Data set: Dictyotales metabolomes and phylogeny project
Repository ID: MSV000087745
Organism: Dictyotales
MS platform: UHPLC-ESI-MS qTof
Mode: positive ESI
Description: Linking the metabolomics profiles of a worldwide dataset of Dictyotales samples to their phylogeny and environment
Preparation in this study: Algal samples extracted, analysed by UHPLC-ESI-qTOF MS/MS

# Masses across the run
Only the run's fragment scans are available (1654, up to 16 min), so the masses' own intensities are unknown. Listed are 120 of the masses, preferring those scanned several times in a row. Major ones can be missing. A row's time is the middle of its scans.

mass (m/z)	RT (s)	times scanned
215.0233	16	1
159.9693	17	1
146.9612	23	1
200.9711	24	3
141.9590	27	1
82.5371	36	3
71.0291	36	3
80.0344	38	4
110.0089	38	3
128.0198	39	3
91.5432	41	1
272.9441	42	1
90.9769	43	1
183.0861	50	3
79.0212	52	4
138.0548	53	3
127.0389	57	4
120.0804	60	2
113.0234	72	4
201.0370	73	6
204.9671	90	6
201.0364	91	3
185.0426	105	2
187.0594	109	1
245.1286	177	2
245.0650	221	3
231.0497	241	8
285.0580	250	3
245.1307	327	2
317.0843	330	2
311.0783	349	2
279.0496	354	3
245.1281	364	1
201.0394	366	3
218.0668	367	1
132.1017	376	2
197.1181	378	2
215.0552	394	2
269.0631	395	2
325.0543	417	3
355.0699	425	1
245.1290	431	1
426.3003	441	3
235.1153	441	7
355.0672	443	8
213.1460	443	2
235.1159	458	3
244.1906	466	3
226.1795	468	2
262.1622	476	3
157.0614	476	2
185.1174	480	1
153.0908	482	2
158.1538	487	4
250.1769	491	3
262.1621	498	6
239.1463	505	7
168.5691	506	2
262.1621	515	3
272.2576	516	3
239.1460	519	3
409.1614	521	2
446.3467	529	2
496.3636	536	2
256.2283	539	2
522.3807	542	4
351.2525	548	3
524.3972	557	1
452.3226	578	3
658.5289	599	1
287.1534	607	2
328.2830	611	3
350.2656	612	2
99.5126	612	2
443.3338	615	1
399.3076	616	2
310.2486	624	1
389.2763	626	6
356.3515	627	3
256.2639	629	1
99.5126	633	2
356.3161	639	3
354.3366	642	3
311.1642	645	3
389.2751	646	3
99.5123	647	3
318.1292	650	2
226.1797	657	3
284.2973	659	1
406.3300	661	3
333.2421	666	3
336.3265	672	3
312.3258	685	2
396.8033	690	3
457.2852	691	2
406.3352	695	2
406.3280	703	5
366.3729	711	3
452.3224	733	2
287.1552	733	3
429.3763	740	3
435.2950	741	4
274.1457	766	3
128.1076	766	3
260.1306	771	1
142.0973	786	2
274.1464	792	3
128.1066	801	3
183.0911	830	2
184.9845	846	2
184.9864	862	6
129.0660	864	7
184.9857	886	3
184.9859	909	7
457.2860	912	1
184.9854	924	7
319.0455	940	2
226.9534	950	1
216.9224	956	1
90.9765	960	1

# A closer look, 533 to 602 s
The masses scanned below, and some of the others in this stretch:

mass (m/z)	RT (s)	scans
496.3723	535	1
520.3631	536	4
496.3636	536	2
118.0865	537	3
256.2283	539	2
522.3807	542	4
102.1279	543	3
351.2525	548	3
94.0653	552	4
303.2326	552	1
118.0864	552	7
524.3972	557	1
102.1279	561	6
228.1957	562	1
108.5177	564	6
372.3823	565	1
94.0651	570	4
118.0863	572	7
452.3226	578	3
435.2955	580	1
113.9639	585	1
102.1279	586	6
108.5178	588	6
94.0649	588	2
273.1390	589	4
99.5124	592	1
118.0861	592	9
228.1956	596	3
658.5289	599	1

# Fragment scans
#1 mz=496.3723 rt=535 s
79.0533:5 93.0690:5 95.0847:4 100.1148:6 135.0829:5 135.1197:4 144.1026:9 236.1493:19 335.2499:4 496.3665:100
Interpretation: Fragments with one fitting formula: 144.1026 C7H14NO2+, 95.0847 C7H11+, 93.0690 C7H9+, 79.0533 C6H7+.

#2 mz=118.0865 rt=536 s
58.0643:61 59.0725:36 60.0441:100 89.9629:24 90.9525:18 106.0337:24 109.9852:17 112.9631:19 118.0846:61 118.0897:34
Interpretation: Best ion formula, uncertain: C5H12NO2+. Confidence 0.81.
Fragment ions:
- 58.0643 = C3H8N+ (loss of C2H4O2)
- 60.0441 = C2H6NO+ (loss of C3H6O)

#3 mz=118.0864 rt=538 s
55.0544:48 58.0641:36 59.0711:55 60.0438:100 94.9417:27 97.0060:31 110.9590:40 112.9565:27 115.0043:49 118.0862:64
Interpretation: Best ion formula, uncertain: C5H12NO2+. Some main peaks are unassigned, so the spectrum may be mixed.

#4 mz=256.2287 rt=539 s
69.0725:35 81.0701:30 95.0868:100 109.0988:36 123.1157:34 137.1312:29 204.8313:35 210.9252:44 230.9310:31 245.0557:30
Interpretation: Fragments with one fitting formula: 81.0701 C6H9+.

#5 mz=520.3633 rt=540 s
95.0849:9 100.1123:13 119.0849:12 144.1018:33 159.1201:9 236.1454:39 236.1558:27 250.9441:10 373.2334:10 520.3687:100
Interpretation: Fragments with one fitting formula: 119.0849 C9H11+, 100.1123 C6H14N+, 95.0849 C7H11+.

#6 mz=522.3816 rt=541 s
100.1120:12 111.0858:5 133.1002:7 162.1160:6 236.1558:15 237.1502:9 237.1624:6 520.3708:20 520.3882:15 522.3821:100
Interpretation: Fragments with one fitting formula: 100.1120 C6H14N+.

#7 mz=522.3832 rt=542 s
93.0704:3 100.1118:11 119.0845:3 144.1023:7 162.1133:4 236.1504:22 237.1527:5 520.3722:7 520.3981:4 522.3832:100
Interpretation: Fragments with one fitting formula: 162.1133 C7H16NO3+, 144.1023 C7H14NO2+, 100.1118 C6H14N+, 93.0704 C7H9+.

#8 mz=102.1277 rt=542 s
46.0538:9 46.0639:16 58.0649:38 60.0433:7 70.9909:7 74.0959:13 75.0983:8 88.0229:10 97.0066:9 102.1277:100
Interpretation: Tentatively Triethylamine, CCN(CC)CC (C6H15N, [M+H]+).

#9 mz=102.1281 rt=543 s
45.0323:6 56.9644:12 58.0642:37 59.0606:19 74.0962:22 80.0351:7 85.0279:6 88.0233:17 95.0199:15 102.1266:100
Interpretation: Ion formula C6H16N+; adduct and structure open. This scan alone may not settle the call.

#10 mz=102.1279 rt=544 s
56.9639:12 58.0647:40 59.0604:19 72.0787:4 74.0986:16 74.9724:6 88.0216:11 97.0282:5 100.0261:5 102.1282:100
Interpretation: Ion formula C6H16N+; adduct and structure open. This scan alone may not settle the call.

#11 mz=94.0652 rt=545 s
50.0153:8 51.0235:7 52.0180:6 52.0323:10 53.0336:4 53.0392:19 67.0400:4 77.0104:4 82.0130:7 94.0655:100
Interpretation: Ion formula C6H8N+; adduct and structure open. This scan alone may not settle the call. Confidence 0.98.
Fragment ions:
- 50.0153 = C4H2+•
- 51.0235 = C4H3+ (loss of C2H5N)
- 52.0180 = C3H2N+ (loss of C3H6)
- 53.0392 = C4H5+ (loss of C2H3N)
- 94.0655 = C6H8N+ precursor

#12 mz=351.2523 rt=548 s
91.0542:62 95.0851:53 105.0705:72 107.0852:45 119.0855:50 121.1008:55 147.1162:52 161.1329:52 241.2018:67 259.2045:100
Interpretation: Fragments with one fitting formula: 161.1329 C12H17+, 147.1162 C11H15+, 121.1008 C9H13+, 119.0855 C9H11+, 107.0852 C8H11+, 105.0705 C8H9+, 95.0851 C7H11+, 91.0542 C7H7+.

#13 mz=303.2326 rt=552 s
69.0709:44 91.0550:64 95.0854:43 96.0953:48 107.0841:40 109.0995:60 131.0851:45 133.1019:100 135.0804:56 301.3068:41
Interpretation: Ion formula C20H31O2+; adduct and structure open. Some main peaks are unassigned, so the spectrum may be mixed.

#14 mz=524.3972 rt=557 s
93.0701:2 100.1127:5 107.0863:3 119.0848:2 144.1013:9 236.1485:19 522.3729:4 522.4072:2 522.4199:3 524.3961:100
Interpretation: Best ion formula, uncertain: C30H54NO6+. This scan alone may not settle the call. Confidence 0.71.
Fragment ions:
- 93.0701 = C7H9+
- 100.1127 = C6H14N+
- 107.0863 = C8H11+
- 119.0848 = C9H11+
- 144.1013 = C7H14NO2+
- 236.1485 = C10H22NO5+
- 524.3961 = C30H54NO6+ precursor

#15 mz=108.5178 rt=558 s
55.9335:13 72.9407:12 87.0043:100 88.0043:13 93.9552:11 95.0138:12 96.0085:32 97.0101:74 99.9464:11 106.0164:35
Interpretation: Unassigned.

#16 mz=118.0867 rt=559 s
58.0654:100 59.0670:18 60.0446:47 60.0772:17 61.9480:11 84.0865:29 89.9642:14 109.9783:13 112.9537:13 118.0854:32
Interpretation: Best ion formula, uncertain: C5H12NO2+. Confidence 0.87.
Fragment ions:
- 58.0654 = C3H8N+ (loss of C2H4O2)
- 60.0446 = C2H6NO+ (loss of C3H6O)
- 118.0854 = C5H12NO2+ precursor

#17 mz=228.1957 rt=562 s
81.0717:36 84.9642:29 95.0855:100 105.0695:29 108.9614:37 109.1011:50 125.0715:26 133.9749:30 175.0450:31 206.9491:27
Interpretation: Ion C13H26NO2+, likely [M+NH4]+ of C13H22O2; structure open. Some main peaks are unassigned, so the spectrum may be mixed.

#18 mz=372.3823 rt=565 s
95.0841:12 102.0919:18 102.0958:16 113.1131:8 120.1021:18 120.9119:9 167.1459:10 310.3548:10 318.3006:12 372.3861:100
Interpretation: Best ion formula, uncertain: C23H50NO2+.

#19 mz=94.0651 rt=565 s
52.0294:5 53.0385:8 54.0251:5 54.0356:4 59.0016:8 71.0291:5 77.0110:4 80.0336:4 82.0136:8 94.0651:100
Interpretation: Best ion formula, uncertain: C6H8N+.

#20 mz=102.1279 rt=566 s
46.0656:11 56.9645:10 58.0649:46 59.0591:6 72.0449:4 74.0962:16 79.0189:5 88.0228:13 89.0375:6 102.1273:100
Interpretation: Tentatively Triethylamine, CCN(CC)CC (C6H15N, [M+H]+). Confidence 0.64.
Fragment ions:
- 46.0656 = C2H8N+ (loss of C4H8)
- 58.0649 = C3H8N+ (loss of C3H8)
- 74.0962 = C4H12N+ (loss of C2H4)
- 102.1273 = C6H16N+ precursor
Ranked candidates for C6H15N [M+H]+:
- 0.64 Triethylamine, CCN(CC)CC
- 0.36 something else

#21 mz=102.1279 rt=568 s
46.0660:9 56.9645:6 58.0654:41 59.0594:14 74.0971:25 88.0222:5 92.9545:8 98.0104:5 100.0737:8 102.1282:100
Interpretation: Tentatively Triethylamine, CCN(CC)CC (C6H15N, [M+H]+). This scan alone may not settle the call. Confidence 0.61.
Fragment ions:
- 46.0660 = C2H8N+ (loss of C4H8)
- 58.0654 = C3H8N+ (loss of C3H8)
- 74.0971 = C4H12N+ (loss of C2H4)
- 102.1282 = C6H16N+ precursor
Ranked candidates for C6H15N [M+H]+:
- 0.61 Triethylamine, CCN(CC)CC
- 0.39 something else

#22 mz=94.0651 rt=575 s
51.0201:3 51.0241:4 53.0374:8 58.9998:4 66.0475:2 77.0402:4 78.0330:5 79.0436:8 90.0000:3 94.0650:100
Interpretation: Ion formula C6H8N+; adduct and structure open. This scan alone may not settle the call.

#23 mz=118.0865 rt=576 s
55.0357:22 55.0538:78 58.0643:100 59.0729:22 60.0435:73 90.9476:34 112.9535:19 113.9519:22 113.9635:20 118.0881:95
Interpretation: Fragments with one fitting formula: 60.0435 C2H6NO+, 58.0643 C3H8N+, 55.0538 C4H7+. Tentative formulas, best first: C5H12NO2+, score 0.21.

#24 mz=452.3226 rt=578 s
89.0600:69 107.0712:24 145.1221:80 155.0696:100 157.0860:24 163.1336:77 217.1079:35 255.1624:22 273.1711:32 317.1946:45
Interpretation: [M+NH4]+ of C22H42O8; probably Bis[2-(2-butoxyethoxy)ethyl] hexandioate, CCCCOCCOCCOC(=O)CCCCC(=O)OCCOCCOCCCC or a near isomer. Confidence 0.88.
Fragment ions:
- 89.0600 = C4H9O2+
- 107.0712 = C4H11O3+
- 145.1221 = C8H17O2+
- 155.0696 = C8H11O3+
- 157.0860 = C8H13O3+
- 163.1336 = C8H19O3+
- 217.1079 = C10H17O5+
Ranked candidates for C22H42O8 [M+NH4]+:
- 0.23 Bis[2-(2-butoxyethoxy)ethyl] hexandioate, CCCCOCCOCCOC(=O)CCCCC(=O)OCCOCCOCCCC
- 0.04 bis[2-(2-butoxyethoxy)ethyl] 2-propylpropanedioate, CCCCOCCOCCOC(=O)C(CCC)C(=O)OCCOCCOCCCC
- 0.04 bis[2-(2-butoxyethoxy)ethyl] 3-methylpentanedioate, CCCCOCCOCCOC(=O)CC(C)CC(=O)OCCOCCOCCCC
- 0.69 something else

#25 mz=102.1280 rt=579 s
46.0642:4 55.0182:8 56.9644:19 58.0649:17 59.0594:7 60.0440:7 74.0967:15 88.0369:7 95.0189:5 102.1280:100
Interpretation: Ion formula C6H16N+; adduct and structure open. This scan alone may not settle the call.

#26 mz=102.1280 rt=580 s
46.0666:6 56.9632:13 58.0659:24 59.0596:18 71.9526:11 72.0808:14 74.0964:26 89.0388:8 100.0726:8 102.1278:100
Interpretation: Best ion formula, uncertain: C6H16N+.

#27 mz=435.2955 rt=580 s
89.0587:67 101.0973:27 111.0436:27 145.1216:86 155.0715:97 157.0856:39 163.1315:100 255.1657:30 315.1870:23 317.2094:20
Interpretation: Elutes with scan 24, and together they fit one molecule, C22H42O8, as [M+NH4]+ there and [M+H]+ here. So this ion is probably C22H43O8+.

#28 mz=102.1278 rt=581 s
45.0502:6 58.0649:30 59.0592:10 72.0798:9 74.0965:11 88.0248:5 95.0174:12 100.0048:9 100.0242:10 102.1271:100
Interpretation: Ion C6H16N+, likely [M+H]+ of C6H15N; structure open.

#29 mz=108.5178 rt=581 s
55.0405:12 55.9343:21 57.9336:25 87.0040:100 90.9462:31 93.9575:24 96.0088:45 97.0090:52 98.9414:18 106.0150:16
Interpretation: Unknown.

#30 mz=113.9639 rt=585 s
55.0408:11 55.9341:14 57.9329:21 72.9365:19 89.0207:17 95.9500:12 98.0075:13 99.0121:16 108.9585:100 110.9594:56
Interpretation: Likely inorganic or metal-containing ion. Confidence 0.65.

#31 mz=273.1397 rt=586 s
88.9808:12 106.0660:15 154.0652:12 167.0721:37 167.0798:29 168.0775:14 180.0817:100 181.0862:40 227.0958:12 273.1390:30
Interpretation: Best ion formula, uncertain: C19H17N2+. This scan alone may not settle the call. Confidence 0.81.
Fragment ions:
- 106.0660 = C7H8N+
- 154.0652 = C11H8N+
- 167.0721 = C12H9N+•
- 180.0817 = C13H10N+ (loss of C6H7N)
- 273.1390 = C19H17N2+ precursor

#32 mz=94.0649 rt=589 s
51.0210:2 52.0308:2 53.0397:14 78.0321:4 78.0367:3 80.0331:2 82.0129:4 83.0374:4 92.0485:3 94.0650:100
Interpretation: Ion formula C6H8N+; adduct and structure open. This scan alone may not settle the call.

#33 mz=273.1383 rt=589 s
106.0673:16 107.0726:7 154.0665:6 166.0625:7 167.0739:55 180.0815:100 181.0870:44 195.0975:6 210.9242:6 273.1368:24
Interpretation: Best ion formula, uncertain: C19H17N2+. This scan alone may not settle the call.

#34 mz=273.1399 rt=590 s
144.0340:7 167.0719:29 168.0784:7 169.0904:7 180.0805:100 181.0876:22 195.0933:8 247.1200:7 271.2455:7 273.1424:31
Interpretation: Best ion formula, uncertain: C19H17N2+. This scan alone may not settle the call. Confidence 0.82.
Fragment ions:
- 180.0805 = C13H10N+ (loss of C6H7N)
- 181.0876 = C13H11N+•

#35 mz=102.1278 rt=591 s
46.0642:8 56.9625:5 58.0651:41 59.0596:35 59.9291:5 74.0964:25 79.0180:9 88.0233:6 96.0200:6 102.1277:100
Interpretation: Ion C6H16N+, likely [M+H]+ of C6H15N; structure open. Confidence 0.91. Likely class: Organonitrogen compounds. This scan alone may not settle the call.
Fragment ions:
- 46.0642 = C2H8N+ (loss of C4H8)
- 58.0651 = C3H8N+ (loss of C3H8)
- 74.0964 = C4H12N+ (loss of C2H4)
- 102.1277 = C6H16N+ precursor
Ranked candidates for C6H15N [M+H]+:
- 0.46 Triethylamine, CCN(CC)CC
- 0.54 something else

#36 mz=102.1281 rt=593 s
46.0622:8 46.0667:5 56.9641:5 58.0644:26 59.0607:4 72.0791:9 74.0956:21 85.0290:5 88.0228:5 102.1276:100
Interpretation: Tentatively Triethylamine, CCN(CC)CC (C6H15N, [M+H]+). This scan alone may not settle the call. Confidence 0.63.
Fragment ions:
- 58.0644 = C3H8N+ (loss of C3H8)
- 74.0956 = C4H12N+ (loss of C2H4)
- 102.1276 = C6H16N+ precursor
Ranked candidates for C6H15N [M+H]+:
- 0.63 Triethylamine, CCN(CC)CC
- 0.37 something else

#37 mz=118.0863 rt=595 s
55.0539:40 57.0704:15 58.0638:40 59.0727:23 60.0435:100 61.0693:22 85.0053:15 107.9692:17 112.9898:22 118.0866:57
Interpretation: Ion formula C5H12NO2+; adduct and structure open.

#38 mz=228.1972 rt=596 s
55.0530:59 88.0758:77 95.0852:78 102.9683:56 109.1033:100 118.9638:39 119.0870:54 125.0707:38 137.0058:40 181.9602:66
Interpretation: Fragments with one fitting formula: 95.0852 C7H11+, 88.0758 C4H10NO+.

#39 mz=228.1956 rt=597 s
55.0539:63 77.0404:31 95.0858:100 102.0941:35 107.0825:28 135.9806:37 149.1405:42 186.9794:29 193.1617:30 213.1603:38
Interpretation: Ion formula C13H26NO2+; adduct and structure open.

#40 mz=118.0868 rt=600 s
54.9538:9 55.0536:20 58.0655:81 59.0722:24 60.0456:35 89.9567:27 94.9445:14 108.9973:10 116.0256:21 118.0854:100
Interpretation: Ion formula C5H12NO2+; adduct and structure open. This scan alone may not settle the call. Confidence 0.97.
Fragment ions:
- 55.0536 = C4H7+ (loss of CH5NO2)
- 58.0655 = C3H8N+ (loss of C2H4O2)
- 118.0854 = C5H12NO2+ precursor

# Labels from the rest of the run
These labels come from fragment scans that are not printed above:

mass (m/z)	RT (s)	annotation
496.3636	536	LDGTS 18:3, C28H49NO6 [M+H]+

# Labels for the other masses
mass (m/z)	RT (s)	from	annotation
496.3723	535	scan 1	no label
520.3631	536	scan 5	no label
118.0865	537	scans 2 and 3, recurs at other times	tentatively C5H12NO2+ (perhaps background, or a peak's tail)
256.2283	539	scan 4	no label
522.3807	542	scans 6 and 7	no label
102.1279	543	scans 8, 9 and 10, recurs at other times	tentatively Triethylamine, C6H15N [M+H]+, usually a lab contaminant (perhaps background, or a peak's tail)
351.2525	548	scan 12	no label
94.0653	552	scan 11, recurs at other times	probably C6H8N+ (perhaps background, or a peak's tail)
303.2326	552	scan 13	probably C20H31O2+ (the spectrum may be mixed)
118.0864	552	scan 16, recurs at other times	tentatively C5H12NO2+ (perhaps background, or a peak's tail)
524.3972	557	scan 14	tentatively C30H54NO6+
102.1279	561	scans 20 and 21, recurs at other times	tentatively Triethylamine, C6H15N [M+H]+, usually a lab contaminant (perhaps background, or a peak's tail)
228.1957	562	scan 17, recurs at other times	probably C13H22O2 [M+NH4]+ (the spectrum may be mixed) (perhaps background, or a peak's tail)
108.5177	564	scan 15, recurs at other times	no label (perhaps background, or a peak's tail)
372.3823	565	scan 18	tentatively C23H50NO2+
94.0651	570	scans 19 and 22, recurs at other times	tentatively C6H8N+ (perhaps background, or a peak's tail)
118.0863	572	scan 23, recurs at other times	no label (perhaps background, or a peak's tail)
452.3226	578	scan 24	likely Bis[2-(2-butoxyethoxy)ethyl] hexandioate or an isomer, C22H42O8 [M+NH4]+, usually a lab contaminant
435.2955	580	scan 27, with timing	probably [M+H]+ of the molecule that gives 452.3226 (likely Bis[2-(2-butoxyethoxy)ethyl] hexandioate or an isomer), usually a lab contaminant
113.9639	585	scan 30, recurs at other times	probably an inorganic or metal-containing ion (perhaps background, or a peak's tail)
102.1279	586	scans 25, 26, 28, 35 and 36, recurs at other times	tentatively Triethylamine, C6H15N [M+H]+, usually a lab contaminant (perhaps background, or a peak's tail)
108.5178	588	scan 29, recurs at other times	no label (perhaps background, or a peak's tail)
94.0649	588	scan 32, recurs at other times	probably C6H8N+ (perhaps background, or a peak's tail)
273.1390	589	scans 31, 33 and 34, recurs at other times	tentatively C19H17N2+ (perhaps background, or a peak's tail)
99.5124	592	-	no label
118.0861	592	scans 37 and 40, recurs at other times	probably C5H12NO2+ (perhaps background, or a peak's tail)
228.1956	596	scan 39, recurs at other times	probably C13H26NO2+ (perhaps background, or a peak's tail)
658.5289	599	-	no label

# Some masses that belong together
- At 578 s, 2 masses probably come from one molecule, likely Bis[2-(2-butoxyethoxy)ethyl] hexandioate or an isomer (C22H42O8), usually a lab contaminant: 452.3226 [M+NH4]+ and 435.2955 [M+H]+.